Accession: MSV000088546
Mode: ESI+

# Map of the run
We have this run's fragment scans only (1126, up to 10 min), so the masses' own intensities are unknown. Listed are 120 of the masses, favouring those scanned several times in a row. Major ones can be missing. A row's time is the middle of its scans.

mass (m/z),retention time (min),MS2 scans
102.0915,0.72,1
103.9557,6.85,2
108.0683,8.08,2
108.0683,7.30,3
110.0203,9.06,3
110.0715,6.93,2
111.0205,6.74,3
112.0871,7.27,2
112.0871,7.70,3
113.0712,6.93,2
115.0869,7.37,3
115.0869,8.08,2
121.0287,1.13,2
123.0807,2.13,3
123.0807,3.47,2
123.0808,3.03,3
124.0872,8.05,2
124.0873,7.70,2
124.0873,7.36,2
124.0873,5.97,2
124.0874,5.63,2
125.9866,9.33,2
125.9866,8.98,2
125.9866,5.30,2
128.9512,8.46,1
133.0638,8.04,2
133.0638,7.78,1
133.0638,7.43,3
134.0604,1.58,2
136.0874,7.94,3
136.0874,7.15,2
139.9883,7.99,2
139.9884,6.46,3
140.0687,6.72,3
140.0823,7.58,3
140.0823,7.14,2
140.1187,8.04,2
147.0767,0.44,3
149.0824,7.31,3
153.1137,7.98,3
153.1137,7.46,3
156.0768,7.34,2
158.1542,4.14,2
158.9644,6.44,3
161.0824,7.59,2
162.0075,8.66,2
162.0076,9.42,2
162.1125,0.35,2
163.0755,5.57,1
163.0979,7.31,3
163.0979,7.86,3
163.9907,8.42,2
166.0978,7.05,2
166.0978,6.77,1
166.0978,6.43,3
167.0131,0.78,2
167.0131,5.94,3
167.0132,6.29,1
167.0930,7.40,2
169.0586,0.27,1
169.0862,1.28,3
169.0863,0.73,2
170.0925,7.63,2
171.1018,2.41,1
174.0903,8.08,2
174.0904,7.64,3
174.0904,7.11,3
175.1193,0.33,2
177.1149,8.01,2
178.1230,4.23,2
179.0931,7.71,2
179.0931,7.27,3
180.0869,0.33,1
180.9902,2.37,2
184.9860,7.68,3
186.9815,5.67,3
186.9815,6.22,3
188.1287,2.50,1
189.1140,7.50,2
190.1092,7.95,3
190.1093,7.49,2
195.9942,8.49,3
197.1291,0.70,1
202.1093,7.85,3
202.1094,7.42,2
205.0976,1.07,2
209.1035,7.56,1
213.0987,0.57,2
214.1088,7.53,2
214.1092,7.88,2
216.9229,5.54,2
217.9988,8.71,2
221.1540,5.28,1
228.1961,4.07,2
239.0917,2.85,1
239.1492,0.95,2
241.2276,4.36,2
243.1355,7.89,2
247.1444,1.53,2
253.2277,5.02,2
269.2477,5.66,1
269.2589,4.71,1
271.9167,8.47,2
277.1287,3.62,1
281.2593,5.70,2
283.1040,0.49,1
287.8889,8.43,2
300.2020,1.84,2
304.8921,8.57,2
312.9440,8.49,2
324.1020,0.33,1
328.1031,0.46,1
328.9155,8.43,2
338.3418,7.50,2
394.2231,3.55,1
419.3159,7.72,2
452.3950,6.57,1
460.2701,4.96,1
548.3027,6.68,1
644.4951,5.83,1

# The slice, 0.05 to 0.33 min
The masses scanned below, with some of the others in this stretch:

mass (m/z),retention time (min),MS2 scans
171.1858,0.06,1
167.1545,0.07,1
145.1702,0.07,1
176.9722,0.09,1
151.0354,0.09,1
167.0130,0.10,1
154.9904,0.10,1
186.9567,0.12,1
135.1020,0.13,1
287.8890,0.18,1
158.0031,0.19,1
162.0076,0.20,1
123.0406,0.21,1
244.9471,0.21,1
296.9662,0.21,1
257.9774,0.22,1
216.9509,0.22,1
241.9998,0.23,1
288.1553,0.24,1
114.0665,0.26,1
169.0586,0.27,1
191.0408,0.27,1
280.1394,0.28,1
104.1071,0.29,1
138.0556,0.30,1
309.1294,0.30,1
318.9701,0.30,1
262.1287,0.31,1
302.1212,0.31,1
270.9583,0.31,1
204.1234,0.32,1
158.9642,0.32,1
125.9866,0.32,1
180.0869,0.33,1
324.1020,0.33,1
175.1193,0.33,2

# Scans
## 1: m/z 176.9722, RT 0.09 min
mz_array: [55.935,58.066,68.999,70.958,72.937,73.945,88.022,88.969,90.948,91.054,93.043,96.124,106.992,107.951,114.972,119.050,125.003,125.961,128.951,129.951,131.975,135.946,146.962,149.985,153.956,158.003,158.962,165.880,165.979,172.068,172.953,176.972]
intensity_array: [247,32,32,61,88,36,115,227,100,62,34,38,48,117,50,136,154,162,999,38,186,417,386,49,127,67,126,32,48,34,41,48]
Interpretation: Likely inorganic or metal-containing ion. (p = 0.80)

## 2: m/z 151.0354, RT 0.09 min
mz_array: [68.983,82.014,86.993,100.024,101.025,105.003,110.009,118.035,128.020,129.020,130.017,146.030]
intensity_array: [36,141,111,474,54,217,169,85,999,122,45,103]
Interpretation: Likely magnesium adduct ion: MgC5H7N2O2+. (p = 0.79)

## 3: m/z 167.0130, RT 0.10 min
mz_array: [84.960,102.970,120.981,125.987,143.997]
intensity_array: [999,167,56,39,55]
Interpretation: Likely inorganic or metal-containing ion. (p = 0.80)

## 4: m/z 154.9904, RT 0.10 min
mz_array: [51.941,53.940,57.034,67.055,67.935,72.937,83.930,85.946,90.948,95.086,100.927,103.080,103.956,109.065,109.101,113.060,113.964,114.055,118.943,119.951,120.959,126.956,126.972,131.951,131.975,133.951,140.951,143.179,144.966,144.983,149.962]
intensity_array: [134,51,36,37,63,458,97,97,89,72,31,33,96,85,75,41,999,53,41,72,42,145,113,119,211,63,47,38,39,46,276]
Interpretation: Likely inorganic or metal-containing ion. (p = 0.80)

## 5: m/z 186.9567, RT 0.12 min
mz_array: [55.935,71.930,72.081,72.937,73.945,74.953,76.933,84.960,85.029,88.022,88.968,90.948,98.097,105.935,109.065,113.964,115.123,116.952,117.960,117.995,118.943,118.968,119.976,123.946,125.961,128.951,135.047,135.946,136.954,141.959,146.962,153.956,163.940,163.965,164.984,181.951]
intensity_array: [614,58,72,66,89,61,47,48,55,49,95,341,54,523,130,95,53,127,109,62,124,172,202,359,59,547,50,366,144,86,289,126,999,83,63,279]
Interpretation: Likely inorganic or metal-containing ion. (p = 0.80)

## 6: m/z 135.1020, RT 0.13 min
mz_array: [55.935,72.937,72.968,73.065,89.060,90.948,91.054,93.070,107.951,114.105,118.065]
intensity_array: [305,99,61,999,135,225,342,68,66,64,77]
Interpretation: Likely 2-(2-Ethoxyethoxy)ethanol, CCOCCOCCO (C6H14O3, [M+H]+). (p = 0.80). Class: Organooxygen compounds.
Fragment ions: 73.065 = C4H9O+ (loss of C2H6O2); 89.060 = C4H9O2+ (loss of C2H6O)
Structure candidates for C6H14O3 [M+H]+, most likely first: 2-(2-Ethoxyethoxy)ethanol, CCOCCOCCO, p=0.80; other, p=0.20

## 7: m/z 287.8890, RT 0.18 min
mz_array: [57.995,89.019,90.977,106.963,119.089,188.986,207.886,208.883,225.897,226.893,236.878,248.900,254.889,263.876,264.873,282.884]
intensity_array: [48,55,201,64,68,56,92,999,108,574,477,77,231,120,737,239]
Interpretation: Likely inorganic or metal-containing ion. (p = 0.80)

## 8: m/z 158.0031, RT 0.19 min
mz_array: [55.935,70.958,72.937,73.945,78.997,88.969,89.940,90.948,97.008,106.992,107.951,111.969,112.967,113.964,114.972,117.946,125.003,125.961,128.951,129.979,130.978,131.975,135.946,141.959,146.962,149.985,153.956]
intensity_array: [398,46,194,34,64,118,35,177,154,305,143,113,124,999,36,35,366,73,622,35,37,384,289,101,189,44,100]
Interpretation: Likely inorganic or metal-containing ion. (p = 0.80)

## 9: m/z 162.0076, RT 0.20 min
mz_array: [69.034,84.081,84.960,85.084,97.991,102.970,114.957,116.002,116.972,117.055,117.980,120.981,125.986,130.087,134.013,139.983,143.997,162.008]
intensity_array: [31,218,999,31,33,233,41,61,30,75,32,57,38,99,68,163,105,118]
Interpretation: Likely inorganic or metal-containing ion. (p = 0.80)

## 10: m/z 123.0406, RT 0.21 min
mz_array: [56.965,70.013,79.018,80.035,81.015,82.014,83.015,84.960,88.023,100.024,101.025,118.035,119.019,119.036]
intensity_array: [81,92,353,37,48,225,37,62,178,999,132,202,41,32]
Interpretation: Likely magnesium adduct ion: MgC4H7N2O+. (p = 0.60)

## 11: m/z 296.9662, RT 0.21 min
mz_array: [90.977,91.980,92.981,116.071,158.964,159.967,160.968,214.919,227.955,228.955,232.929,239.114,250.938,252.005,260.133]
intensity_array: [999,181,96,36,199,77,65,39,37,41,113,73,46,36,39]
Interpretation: Likely inorganic or metal-containing ion. (p = 0.80)

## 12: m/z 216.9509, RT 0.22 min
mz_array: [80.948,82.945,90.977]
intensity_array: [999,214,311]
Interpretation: Likely inorganic or metal-containing ion. (p = 0.80)

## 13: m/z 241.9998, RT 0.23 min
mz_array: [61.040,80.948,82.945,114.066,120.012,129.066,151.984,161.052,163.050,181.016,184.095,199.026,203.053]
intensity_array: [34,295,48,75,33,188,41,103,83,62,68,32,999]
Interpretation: Likely inorganic or metal-containing ion. This scan alone may not settle the call. (p = 0.78)

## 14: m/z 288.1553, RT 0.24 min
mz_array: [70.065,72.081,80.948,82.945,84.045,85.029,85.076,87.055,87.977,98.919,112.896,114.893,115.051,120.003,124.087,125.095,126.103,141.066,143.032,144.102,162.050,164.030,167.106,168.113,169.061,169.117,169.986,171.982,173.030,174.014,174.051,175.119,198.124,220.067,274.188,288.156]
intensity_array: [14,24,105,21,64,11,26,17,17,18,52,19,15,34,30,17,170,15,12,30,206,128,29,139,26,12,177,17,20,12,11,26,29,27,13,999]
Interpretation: Losses from the precursor: C6H10O5 to 126.103, C8H13NO5 to 85.076. Fragments with one fitting formula: 169.061 C7H9N2O3+, 168.113 C8H14N3O+, 144.102 C7H14NO2+, 141.066 C6H9N2O2+, 126.103 C6H12N3+, 124.087 C6H10N3+, 115.051 C4H7N2O2+, 87.055 C3H7N2O+, 85.076 C4H9N2+, 85.029 C4H5O2+, 84.045 C4H6NO+, 72.081 C4H10N+, 70.065 C4H8N+. Formula: undetermined. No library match.

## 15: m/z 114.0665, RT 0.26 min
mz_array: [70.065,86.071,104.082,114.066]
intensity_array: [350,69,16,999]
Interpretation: The ion is C4H8N3O+.

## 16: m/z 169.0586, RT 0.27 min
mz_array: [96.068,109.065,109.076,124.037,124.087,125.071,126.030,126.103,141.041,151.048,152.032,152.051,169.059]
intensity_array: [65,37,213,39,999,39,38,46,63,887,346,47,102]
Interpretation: The ion is C5H10N2NaO3+. (p = 1.00).
Fragment ions: 151.048 = C5H8N2NaO2+ (loss of H2O); 152.032 = C5H7NNaO3+ (loss of NH3); 169.059 = C5H10N2NaO3+ precursor

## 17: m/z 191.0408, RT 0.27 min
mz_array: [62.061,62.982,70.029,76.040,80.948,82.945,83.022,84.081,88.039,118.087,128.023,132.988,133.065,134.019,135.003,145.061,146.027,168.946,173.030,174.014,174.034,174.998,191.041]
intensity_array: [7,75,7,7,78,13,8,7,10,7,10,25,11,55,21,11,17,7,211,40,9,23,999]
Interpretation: Losses from the precursor: NH3 to 174.014, H2O to 173.030. Formula: undetermined. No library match.

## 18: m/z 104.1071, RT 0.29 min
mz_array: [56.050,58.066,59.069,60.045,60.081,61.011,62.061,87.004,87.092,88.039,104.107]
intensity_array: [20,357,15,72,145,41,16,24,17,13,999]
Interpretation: Likely Choline, C[N+](C)(C)CCO (C5H14NO, [M]+). (p = 0.89). Class: Organonitrogen compounds.
Fragment ions: 56.050 = C3H6N+; 58.066 = C3H8N+ dimethyliminium; 60.045 = C2H6NO+ (loss of C3H8); 60.081 = C3H10N+ protonated trimethylamine; 62.061 = C2H8NO+ (loss of C3H6); 104.107 = C5H14NO+ precursor
Structure candidates for C5H14NO [M]+, most likely first: Choline, C[N+](C)(C)CCO, p=0.89; other, p=0.11

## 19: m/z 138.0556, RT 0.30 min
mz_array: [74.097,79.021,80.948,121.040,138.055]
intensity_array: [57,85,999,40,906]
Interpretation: Best ion formula, uncertain: C7H8NO2+. This spectrum alone may not be enough to confirm it. Some main peaks are unassigned, so the spectrum may be mixed.

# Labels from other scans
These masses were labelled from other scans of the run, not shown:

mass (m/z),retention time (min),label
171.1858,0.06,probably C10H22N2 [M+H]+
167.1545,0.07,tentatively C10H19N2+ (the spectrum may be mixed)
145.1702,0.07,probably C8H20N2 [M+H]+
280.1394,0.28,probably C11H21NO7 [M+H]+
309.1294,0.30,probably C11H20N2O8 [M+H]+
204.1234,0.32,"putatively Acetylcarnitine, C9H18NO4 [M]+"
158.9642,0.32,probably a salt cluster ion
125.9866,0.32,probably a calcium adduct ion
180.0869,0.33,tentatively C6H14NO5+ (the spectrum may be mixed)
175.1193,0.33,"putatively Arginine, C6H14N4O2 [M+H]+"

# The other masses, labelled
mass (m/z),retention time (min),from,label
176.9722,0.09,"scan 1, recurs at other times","probably an inorganic or metal-containing ion (perhaps background, or a peak's tail)"
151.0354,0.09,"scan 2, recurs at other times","probably a magnesium adduct ion (perhaps background, or a peak's tail)"
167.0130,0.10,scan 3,probably an inorganic or metal-containing ion
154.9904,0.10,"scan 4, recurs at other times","probably an inorganic or metal-containing ion (perhaps background, or a peak's tail)"
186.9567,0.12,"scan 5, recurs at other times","probably an inorganic or metal-containing ion (perhaps background, or a peak's tail)"
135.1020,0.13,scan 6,"likely 2-(2-Ethoxyethoxy)ethanol, C6H14O3 [M+H]+, usually a lab contaminant"
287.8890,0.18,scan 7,probably an inorganic or metal-containing ion
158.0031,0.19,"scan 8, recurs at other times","probably an inorganic or metal-containing ion (perhaps background, or a peak's tail)"
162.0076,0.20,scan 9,probably an inorganic or metal-containing ion
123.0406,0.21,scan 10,probably a magnesium adduct ion
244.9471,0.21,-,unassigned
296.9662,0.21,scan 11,probably an inorganic or metal-containing ion
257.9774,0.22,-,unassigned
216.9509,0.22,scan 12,probably an inorganic or metal-containing ion
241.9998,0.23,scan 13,probably an inorganic or metal-containing ion
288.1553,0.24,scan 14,unassigned
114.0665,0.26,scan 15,probably C4H8N3O+
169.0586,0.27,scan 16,C5H10N2NaO3+
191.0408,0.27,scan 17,unassigned
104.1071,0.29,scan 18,"likely Choline, C5H14NO [M]+"
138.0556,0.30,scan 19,tentatively C7H8NO2+ (the spectrum may be mixed)
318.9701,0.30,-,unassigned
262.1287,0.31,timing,probably [M+H-H2O]+ of the molecule that gives 280.1394 (C11H21NO7)
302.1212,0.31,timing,probably [M+Na]+ of the molecule that gives 280.1394 (C11H21NO7)
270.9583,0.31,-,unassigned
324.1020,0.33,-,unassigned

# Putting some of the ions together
- At 0.28 min, 3 masses probably come from one molecule, C11H21NO7: 280.1394 [M+H]+, 302.1212 [M+Na]+ and 262.1287 [M+H-H2O]+.